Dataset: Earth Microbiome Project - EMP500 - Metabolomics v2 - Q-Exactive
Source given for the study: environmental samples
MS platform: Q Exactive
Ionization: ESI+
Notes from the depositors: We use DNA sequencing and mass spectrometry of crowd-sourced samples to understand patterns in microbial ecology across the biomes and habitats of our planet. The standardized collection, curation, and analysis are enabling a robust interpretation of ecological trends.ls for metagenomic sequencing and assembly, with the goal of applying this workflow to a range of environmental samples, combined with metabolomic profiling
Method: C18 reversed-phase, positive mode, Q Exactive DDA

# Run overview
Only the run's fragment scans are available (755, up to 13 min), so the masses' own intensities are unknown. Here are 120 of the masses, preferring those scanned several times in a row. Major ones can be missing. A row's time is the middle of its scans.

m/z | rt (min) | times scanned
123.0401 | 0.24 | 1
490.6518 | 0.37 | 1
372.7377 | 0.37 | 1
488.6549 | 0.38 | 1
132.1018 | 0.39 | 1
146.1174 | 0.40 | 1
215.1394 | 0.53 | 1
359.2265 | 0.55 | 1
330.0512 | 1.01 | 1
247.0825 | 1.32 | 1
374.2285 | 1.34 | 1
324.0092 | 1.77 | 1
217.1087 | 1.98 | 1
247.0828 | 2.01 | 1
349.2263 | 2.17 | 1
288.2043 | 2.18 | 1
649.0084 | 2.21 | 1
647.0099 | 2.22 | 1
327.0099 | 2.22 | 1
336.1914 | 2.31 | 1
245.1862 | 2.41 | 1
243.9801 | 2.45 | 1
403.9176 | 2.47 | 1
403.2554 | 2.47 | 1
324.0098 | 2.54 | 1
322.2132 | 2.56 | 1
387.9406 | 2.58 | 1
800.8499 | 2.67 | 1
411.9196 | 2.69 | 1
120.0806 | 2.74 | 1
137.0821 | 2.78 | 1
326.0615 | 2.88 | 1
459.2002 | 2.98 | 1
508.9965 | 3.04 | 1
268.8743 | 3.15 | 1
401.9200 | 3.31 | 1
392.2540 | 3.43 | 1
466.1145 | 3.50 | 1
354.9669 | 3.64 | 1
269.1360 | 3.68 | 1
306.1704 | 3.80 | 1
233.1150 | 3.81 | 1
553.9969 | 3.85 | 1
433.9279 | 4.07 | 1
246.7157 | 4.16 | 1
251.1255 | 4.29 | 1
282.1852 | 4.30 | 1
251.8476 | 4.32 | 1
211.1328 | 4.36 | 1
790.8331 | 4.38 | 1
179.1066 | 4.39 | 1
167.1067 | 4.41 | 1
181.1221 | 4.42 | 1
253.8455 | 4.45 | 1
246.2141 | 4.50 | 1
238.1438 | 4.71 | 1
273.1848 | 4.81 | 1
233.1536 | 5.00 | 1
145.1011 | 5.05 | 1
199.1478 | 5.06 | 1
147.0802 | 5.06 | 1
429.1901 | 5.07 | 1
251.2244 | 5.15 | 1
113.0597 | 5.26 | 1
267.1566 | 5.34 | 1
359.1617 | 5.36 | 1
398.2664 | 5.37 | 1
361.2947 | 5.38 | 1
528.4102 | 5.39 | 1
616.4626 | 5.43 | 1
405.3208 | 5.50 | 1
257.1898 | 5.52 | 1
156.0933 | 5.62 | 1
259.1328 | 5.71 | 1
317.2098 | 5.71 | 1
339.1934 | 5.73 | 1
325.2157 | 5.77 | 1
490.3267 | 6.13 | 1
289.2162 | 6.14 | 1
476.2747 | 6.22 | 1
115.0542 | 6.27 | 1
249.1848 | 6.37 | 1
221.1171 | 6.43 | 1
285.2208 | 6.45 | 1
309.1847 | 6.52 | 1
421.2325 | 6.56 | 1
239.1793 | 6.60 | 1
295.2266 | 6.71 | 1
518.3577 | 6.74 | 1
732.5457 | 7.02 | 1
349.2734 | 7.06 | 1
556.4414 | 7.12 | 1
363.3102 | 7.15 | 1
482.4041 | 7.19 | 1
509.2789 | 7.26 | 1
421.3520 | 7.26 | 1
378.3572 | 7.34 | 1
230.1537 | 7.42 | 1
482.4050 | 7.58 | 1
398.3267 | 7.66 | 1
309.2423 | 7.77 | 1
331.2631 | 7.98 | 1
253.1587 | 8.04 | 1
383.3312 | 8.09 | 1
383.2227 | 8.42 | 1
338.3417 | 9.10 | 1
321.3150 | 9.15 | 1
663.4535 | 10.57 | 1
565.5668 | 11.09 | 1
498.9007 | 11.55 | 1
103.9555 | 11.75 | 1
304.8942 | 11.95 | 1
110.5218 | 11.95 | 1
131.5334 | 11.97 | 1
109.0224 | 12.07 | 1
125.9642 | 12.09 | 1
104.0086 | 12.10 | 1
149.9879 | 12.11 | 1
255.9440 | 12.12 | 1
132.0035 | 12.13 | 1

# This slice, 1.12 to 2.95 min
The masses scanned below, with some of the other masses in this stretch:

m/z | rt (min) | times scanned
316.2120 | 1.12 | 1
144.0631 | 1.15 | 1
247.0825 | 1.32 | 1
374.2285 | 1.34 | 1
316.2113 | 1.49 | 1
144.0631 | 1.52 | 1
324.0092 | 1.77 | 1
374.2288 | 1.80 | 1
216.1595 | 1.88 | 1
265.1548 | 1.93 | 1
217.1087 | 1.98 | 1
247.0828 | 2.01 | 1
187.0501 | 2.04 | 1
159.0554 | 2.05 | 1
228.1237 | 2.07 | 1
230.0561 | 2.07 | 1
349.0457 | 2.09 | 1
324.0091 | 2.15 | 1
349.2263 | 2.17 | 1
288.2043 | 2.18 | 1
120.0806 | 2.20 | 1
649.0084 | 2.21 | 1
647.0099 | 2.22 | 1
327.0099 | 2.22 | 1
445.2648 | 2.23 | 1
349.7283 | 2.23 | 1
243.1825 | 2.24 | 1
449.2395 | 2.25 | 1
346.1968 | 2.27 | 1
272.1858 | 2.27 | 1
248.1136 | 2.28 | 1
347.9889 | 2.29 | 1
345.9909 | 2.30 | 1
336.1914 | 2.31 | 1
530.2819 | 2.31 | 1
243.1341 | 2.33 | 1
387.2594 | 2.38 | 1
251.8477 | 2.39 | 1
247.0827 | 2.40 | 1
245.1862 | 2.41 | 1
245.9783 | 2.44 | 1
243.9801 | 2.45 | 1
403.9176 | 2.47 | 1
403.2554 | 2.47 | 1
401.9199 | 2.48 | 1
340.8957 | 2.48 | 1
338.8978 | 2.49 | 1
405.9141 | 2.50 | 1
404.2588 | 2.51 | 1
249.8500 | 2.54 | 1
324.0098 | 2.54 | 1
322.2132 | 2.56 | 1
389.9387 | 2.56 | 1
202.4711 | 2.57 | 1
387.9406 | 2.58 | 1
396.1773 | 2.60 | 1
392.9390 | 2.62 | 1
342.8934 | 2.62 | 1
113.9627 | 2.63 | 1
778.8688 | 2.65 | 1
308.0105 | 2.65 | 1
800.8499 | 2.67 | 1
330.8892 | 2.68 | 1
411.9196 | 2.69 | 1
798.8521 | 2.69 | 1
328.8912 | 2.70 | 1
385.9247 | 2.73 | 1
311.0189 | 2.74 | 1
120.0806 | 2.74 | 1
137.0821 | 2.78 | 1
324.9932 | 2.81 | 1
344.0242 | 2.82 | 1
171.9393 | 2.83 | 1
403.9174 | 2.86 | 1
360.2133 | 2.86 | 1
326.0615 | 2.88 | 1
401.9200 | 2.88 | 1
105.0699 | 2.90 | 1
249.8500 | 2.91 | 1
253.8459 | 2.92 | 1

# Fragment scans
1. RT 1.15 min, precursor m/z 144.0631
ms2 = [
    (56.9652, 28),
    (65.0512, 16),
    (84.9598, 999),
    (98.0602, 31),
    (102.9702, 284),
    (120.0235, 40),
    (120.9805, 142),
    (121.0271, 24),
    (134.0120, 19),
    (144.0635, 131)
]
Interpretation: Likely inorganic or metal-containing ion. (p = 0.80)

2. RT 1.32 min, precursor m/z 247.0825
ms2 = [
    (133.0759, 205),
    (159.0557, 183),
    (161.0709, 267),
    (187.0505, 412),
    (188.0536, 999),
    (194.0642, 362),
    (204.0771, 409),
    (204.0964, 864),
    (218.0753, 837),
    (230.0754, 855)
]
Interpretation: Losses from the precursor: HNCO to 204.0771. Low-mass fragments fit 133.0759 C8H9N2+.

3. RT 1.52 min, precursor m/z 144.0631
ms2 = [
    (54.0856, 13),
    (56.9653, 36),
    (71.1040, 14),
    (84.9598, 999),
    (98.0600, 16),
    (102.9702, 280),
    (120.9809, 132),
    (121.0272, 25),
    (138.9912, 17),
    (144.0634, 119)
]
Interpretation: Likely inorganic or metal-containing ion. (p = 0.80)

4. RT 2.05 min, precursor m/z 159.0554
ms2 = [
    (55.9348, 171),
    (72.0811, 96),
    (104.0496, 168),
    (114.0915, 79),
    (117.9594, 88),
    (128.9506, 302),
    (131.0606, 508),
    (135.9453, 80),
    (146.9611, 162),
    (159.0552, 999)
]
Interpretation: Tentative composition C9H7N2O+.

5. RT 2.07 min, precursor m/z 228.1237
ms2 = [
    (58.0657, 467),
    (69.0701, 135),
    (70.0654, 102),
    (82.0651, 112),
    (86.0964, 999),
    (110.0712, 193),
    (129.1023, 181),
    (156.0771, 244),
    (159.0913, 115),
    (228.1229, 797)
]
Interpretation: Tentative composition C11H18NO4+. A better scan would help confirm this. (p = 0.73).
Assigned peaks:
  m/z 58.0657 C3H8N+ loss of C8H10O4
  m/z 69.0701 C5H9+ loss of C6H9NO4
  m/z 70.0654 C4H8N+ loss of C7H10O4
  m/z 82.0651 C5H8N+ loss of C6H10O4
  m/z 86.0964 C5H12N+ loss of C6H6O4
  m/z 228.1229 C11H18NO4+ (precursor)

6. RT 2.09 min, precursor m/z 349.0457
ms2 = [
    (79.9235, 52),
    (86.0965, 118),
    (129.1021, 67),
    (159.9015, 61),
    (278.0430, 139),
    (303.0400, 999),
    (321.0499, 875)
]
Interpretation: Losses from the precursor: CO to 321.0499, CH2O2 to 303.0400. Low-mass fragments fit 129.1021 C6H13N2O+, 86.0965 C5H12N+.

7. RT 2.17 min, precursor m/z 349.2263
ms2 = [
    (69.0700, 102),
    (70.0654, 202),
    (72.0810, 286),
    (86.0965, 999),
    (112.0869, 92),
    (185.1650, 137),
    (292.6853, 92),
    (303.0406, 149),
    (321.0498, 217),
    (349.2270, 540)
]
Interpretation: Low-mass fragments fit 112.0869 C5H10N3+, 86.0965 C5H12N+, 72.0810 C4H10N+, 70.0654 C4H8N+, 69.0700 C5H9+. Often a marker: 86.0965 (leucine or isoleucine immonium), 70.0654 (proline immonium); isomers are possible. Formula candidates: C15H33N4O3S+ 0.32.

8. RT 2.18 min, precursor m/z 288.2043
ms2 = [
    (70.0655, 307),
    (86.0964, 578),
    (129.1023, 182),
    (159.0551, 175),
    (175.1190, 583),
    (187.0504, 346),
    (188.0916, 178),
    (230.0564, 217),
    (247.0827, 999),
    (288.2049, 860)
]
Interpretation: Low-mass fragments fit 129.1023 C6H13N2O+, 86.0964 C5H12N+, 70.0655 C4H8N+. Often a marker: 86.0964 (leucine or isoleucine immonium), 70.0655 (proline immonium); isomers are possible.

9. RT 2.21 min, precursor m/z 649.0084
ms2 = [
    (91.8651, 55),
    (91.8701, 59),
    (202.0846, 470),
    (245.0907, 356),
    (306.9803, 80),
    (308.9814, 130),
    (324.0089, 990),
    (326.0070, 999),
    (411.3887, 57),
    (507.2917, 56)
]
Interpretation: Tentative composition C22H21Br2N10O4+. What was isolated is the M+2 isotope of that ion. (p = 0.61)

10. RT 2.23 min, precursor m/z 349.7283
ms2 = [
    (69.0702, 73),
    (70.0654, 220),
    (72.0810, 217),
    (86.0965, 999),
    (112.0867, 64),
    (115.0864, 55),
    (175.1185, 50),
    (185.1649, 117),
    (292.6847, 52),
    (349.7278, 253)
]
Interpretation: Low-mass fragments fit 115.0864 C5H11N2O+, 112.0867 C5H10N3+, 86.0965 C5H12N+, 72.0810 C4H10N+, 70.0654 C4H8N+, 69.0702 C5H9+. Often a marker: 86.0965 (leucine or isoleucine immonium), 70.0654 (proline immonium); isomers are possible.

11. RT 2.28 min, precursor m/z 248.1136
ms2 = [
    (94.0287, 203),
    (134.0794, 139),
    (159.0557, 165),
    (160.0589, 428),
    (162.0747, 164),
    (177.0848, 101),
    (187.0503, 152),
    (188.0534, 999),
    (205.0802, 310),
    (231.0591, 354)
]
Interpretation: No annotation.

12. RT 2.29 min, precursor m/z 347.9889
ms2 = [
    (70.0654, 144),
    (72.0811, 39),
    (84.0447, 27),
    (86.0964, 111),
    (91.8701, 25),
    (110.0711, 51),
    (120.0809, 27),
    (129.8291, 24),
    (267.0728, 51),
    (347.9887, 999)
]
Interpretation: Low-mass fragments fit 120.0809 C8H10N+, 110.0711 C5H8N3+, 86.0964 C5H12N+, 84.0447 C4H6NO+, 72.0811 C4H10N+, 70.0654 C4H8N+. Often a marker: 120.0809 (phenylalanine immonium), 110.0711 (histidine immonium), 86.0964 (leucine or isoleucine immonium); isomers are possible.

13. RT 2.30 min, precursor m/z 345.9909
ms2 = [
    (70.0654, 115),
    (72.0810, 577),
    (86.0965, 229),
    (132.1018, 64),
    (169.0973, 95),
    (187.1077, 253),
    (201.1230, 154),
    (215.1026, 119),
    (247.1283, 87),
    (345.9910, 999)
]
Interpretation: Tentative composition C11H10BrN5NaO2+. This ion alone may not settle the call.

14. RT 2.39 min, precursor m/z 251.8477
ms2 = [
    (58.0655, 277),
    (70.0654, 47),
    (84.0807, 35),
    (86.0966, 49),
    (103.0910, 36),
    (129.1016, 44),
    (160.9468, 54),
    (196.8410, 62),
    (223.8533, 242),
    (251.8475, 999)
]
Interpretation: Losses from the precursor: CO to 223.8533.

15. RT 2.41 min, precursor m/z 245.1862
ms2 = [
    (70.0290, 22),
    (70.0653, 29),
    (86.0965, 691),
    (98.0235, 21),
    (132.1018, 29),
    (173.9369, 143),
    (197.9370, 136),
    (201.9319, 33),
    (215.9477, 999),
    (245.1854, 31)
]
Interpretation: Tentative composition C12H25N2O3+.

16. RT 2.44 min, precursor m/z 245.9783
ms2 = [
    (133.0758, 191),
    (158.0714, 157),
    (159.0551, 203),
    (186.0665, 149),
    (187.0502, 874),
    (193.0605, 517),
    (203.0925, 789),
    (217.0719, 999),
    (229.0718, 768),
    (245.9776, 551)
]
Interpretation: Unknown.

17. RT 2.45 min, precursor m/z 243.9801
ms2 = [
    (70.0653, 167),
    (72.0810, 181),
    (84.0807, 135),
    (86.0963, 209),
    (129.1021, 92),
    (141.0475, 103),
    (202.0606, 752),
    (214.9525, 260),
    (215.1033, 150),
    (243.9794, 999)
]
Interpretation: No confident match or formula.

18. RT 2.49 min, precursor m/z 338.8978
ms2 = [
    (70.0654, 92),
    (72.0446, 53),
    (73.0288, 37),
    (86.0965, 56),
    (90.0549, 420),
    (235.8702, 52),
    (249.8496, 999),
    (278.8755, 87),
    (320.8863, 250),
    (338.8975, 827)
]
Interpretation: Tentative composition C8H9Br2N2O3+. (p = 0.63).
Ranked candidates for C8H8Br2N2O3 [M+H]+:
  3-[(4,5-dibromo-1H-pyrrole-2-carbonyl)amino]propanoic acid, O=C(O)CCNC(=O)c1cc(Br)c(Br)[nH]1: 22%
  O=C(O)CCNC(=O)c1[nH]cc(Br)c1Br (in silico): 7%
  other: 71%
Assigned peaks:
  m/z 70.0654 C4H8N+
  m/z 72.0446 C3H6NO+
  m/z 90.0549 C3H8NO2+
  m/z 235.8702 C5H4Br2N+ loss of C3H5NO3
  m/z 249.8496 C5H2Br2NO+ loss of C3H7NO2
  m/z 278.8755 C6H5Br2N2O+ loss of C2H4O2
  m/z 320.8863 C8H7Br2N2O2+ loss of H2O
  m/z 338.8975 C8H9Br2N2O3+ (precursor)

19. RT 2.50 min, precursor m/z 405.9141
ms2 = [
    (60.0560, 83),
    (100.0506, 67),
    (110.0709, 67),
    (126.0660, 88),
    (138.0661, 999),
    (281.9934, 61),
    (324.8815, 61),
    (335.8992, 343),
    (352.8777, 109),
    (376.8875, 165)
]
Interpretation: Low-mass fragments fit 138.0661 C6H8N3O+, 126.0660 C5H8N3O+, 110.0709 C5H8N3+, 100.0506 C3H6N3O+.

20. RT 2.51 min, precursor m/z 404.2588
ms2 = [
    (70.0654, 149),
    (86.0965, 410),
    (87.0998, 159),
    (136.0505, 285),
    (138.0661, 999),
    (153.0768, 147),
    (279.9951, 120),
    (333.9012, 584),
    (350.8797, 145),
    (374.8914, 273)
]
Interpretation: Low-mass fragments fit 153.0768 C6H9N4O+, 138.0661 C6H8N3O+, 86.0965 C5H12N+, 70.0654 C4H8N+. Often a marker: 86.0965 (leucine or isoleucine immonium); isomers are possible.

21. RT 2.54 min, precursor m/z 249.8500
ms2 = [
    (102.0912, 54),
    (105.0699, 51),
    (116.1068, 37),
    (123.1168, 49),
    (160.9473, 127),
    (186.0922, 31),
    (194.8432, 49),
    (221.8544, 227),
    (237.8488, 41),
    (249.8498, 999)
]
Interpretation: Losses from the precursor: CO to 221.8544.

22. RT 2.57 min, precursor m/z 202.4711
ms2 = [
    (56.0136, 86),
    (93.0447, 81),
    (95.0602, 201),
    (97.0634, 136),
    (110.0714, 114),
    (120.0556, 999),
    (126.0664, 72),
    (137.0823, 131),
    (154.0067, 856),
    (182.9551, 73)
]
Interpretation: Unassigned.

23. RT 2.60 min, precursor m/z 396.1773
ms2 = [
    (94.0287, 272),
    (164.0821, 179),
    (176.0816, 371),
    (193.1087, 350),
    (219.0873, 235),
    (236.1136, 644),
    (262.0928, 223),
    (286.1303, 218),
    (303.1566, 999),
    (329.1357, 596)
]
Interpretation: Low-mass fragments fit 94.0287 C5H4NO+.

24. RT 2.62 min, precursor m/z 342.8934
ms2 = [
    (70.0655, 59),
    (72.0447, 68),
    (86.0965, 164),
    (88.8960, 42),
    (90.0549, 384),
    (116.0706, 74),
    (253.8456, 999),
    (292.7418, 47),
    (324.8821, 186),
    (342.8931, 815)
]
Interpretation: Losses from the precursor: H2O to 324.8821. Low-mass fragments fit 116.0706 C5H10NO2+, 90.0549 C3H8NO2+, 86.0965 C5H12N+, 72.0447 C3H6NO+, 70.0655 C4H8N+. Often a marker: 86.0965 (leucine or isoleucine immonium); isomers are possible.

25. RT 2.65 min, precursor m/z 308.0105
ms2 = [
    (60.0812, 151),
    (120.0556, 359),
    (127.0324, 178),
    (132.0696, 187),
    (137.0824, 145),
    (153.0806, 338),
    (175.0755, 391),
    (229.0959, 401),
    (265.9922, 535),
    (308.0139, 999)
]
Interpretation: Low-mass fragments fit 60.0812 C3H10N+.

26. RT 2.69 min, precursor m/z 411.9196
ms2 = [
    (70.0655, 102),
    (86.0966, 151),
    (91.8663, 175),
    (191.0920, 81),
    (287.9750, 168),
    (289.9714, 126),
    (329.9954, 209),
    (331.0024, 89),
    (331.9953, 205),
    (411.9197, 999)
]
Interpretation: Low-mass fragments fit 86.0966 C5H12N+, 70.0655 C4H8N+. Often a marker: 86.0966 (leucine or isoleucine immonium), 70.0655 (proline immonium); isomers are possible.

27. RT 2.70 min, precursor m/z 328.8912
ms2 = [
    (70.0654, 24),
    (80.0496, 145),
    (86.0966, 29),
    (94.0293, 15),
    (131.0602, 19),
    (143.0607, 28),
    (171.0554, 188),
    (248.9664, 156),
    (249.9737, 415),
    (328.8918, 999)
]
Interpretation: Low-mass fragments fit 86.0966 C5H12N+, 80.0496 C5H6N+, 70.0654 C4H8N+.

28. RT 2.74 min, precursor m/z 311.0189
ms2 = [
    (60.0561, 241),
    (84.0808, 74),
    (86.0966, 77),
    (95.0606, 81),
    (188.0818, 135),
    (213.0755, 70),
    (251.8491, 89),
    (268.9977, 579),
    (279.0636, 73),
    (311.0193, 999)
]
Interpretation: Low-mass fragments fit 95.0606 C5H7N2+, 86.0966 C5H12N+, 84.0808 C5H10N+.

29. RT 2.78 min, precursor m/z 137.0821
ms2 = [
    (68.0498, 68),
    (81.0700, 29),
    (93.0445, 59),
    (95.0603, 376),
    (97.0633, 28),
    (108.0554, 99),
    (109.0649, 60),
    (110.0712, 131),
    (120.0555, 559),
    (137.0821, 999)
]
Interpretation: Likely formula C6H8N4 ([M+H]+, ion C6H9N4+). (p = 0.97).
Ranked candidates for C6H8N4 [M+H]+:
  N=CC=Cc1cnc(N)[nH]1 (in silico): 8%
  Nc1nc2c([nH]1)CNC=C2 (in silico): 5%
  other: 87%
Assigned peaks:
  m/z 68.0498 C4H6N+ loss of C2H3N3
  m/z 93.0445 C5H5N2+ loss of CH4N2
  m/z 95.0603 C5H7N2+ loss of CH2N2
  m/z 108.0554 C5H6N3+ loss of CH3N
  m/z 110.0712 C5H8N3+ loss of HCN
  m/z 120.0555 C6H6N3+ loss of NH3
  m/z 137.0821 C6H9N4+ (precursor)

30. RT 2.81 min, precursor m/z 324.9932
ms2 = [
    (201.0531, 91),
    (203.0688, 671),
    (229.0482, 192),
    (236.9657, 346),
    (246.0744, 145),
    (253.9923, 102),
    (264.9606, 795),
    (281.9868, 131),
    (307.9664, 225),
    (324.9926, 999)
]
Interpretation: Likely formula C11H9BrN4O3 ([M+H]+, ion C11H10BrN4O3+). (p = 0.97).
Ranked candidates for C11H9BrN4O3 [M+H]+:
  O=C1NC(=O)C(=C2CCNC(=O)c3[nH]cc(Br)c32)N1: 11%
  O=C1N=C(C2CCNC(=O)c3[nH]c(Br)cc32)C(=O)N1 (in silico): 5%
  other: 84%
Assigned peaks:
  m/z 201.0531 C10H7N3O2+•
  m/z 203.0688 C10H9N3O2+•
  m/z 229.0482 C11H7N3O3+•
  m/z 236.9657 C9H6BrN2O+ loss of C2H4N2O2
  m/z 246.0744 C11H10N4O3+•
  m/z 253.9923 C9H9BrN3O+ loss of C2HNO2
  m/z 264.9606 C10H6BrN2O2+ loss of CH4N2O
  m/z 281.9868 C10H9BrN3O2+ loss of HNCO
  m/z 307.9664 C11H7BrN3O3+ loss of NH3
  m/z 324.9926 C11H10BrN4O3+ (precursor)

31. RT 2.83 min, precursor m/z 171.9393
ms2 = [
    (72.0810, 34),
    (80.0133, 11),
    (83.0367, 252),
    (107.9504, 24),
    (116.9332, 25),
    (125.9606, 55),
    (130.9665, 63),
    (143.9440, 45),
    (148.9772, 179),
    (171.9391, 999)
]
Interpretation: Likely inorganic or metal-containing ion. (p = 0.65)

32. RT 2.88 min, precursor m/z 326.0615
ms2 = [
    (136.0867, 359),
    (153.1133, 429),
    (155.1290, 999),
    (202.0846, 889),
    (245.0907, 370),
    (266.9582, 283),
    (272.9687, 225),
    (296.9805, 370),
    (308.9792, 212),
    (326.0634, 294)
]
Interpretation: Low-mass fragments fit 136.0867 C7H10N3+.

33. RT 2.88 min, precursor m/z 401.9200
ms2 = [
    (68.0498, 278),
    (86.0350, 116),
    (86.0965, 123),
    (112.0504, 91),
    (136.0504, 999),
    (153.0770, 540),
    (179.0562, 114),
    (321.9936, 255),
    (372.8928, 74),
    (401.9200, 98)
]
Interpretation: Likely formula C11H9Br2N5O2 ([M+H]+, ion C11H10Br2N5O2+). (p = 0.97). Likely class: Carboxylic acids and derivatives.
Ranked candidates for C11H9Br2N5O2 [M+H]+:
  NC1=NC(=O)C(=CC2CNC(=O)c3cc(Br)c(Br)n32)N1 (in silico): 16%
  other: 84%
Assigned peaks:
  m/z 68.0498 C4H6N+
  m/z 112.0504 C4H6N3O+
  m/z 136.0504 C6H6N3O+
  m/z 153.0770 C6H9N4O+
  m/z 179.0562 C7H7N4O2+
  m/z 321.9936 C11H9BrN5O2+ loss of HBr
  m/z 372.8928 C10H7Br2N4O2+ loss of CH3N
  m/z 401.9200 C11H10Br2N5O2+ (precursor)

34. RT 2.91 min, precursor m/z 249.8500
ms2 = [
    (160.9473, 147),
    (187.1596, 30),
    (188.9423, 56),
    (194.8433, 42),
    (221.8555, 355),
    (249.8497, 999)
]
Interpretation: The ion is C5H2Br2NO+. (p = 0.98).
Ranked candidates for C5H3Br2NO2 [M+H-H2O]+:
  4,5-dibromo-1H-pyrrole-2-carboxylic acid, O=C(O)c1cc(Br)c(Br)[nH]1: 19%
  other: 81%
Assigned peaks:
  m/z 194.8433 C3HBr2+ loss of C2HNO
  m/z 221.8555 C4H2Br2N+ loss of CO
  m/z 249.8497 C5H2Br2NO+ (precursor)

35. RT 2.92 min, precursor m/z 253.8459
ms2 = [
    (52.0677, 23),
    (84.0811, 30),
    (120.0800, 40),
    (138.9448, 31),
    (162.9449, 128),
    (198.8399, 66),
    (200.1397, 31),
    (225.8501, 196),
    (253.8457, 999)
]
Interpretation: Likely inorganic or metal-containing ion. (p = 0.80)

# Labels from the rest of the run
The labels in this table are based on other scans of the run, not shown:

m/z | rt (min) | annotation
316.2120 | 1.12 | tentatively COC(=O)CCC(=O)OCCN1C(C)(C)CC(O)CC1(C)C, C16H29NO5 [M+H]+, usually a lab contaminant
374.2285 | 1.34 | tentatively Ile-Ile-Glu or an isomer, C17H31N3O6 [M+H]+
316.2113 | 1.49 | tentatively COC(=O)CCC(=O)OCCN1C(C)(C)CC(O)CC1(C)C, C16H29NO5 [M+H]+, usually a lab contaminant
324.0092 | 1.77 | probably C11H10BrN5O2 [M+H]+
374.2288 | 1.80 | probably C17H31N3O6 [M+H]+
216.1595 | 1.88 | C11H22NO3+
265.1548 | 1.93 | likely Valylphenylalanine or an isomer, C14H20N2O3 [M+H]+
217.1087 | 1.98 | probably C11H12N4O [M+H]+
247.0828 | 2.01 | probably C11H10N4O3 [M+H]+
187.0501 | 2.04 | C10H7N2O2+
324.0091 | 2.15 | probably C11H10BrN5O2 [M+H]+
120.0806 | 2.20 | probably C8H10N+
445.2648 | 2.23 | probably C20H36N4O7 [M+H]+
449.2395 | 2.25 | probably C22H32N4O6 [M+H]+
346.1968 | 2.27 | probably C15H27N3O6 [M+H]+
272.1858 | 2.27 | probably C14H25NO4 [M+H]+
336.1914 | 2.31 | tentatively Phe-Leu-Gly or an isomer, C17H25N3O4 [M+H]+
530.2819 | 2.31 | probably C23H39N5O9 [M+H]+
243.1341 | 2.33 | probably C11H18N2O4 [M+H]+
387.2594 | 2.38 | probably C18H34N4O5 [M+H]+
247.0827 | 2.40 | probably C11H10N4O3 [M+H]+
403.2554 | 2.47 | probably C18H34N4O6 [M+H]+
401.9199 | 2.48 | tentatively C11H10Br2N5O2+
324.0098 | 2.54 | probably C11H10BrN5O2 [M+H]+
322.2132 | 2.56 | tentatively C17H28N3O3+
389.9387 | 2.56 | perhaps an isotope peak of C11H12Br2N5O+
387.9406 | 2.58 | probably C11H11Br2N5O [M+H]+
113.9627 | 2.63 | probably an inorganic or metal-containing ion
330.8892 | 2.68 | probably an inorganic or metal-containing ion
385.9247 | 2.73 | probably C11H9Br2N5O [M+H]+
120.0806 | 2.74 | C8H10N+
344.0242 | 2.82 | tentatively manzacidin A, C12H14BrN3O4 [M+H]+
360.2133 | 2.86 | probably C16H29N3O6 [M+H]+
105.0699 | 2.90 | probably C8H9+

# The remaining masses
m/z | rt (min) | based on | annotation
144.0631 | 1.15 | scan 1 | probably an inorganic or metal-containing ion
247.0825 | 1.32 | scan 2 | unassigned
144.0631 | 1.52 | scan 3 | probably an inorganic or metal-containing ion
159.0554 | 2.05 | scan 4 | tentatively C9H7N2O+
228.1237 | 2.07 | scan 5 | tentatively C11H18NO4+
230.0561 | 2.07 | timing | probably [M+H-NH3]+ of the molecule that gives 247.0828 (C11H10N4O3)
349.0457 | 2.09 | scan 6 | unassigned
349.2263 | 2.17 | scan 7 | unassigned
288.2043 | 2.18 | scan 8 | unassigned
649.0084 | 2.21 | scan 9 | perhaps an isotope peak of C22H21Br2N10O4+
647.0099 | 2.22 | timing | probably [2M+H]+ of the molecule that gives 324.0091 (C11H10BrN5O2)
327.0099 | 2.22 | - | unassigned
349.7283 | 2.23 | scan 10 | unassigned
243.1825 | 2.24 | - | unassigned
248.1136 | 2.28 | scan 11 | unassigned
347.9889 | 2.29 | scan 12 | unassigned
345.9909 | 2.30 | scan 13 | tentatively C11H10BrN5NaO2+
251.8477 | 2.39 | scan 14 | unassigned
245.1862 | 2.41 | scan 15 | tentatively C12H25N2O3+
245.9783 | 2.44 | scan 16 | unassigned
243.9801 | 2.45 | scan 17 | unassigned
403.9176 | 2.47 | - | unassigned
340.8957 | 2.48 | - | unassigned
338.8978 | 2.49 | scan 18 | tentatively C8H9Br2N2O3+
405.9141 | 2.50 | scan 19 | unassigned
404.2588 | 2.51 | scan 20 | unassigned
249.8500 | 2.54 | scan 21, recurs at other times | unassigned (perhaps background, or a peak's tail)
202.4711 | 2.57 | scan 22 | unassigned
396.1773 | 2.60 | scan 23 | unassigned
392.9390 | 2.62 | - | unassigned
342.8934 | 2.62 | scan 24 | unassigned
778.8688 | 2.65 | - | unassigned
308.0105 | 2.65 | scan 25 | unassigned
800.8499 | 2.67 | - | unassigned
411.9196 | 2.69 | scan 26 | unassigned
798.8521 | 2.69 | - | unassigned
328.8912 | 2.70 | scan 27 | unassigned
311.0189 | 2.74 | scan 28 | unassigned
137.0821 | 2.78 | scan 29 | probably C6H8N4 [M+H]+
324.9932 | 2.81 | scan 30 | probably C11H9BrN4O3 [M+H]+
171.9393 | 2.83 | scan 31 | probably an inorganic or metal-containing ion
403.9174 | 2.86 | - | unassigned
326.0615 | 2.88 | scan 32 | unassigned
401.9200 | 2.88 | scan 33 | probably C11H9Br2N5O2 [M+H]+
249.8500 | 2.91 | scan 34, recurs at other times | C5H2Br2NO+ (perhaps background, or a peak's tail)
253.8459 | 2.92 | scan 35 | probably an inorganic or metal-containing ion

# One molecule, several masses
- At 2.01 min, 2 masses probably come from one molecule, C11H10N4O3: 247.0828 [M+H]+ and 230.0561 [M+H-NH3]+.
- At 2.15 min, 2 masses probably come from one molecule, C11H10BrN5O2: 324.0091 [M+H]+ and 647.0099 [2M+H]+.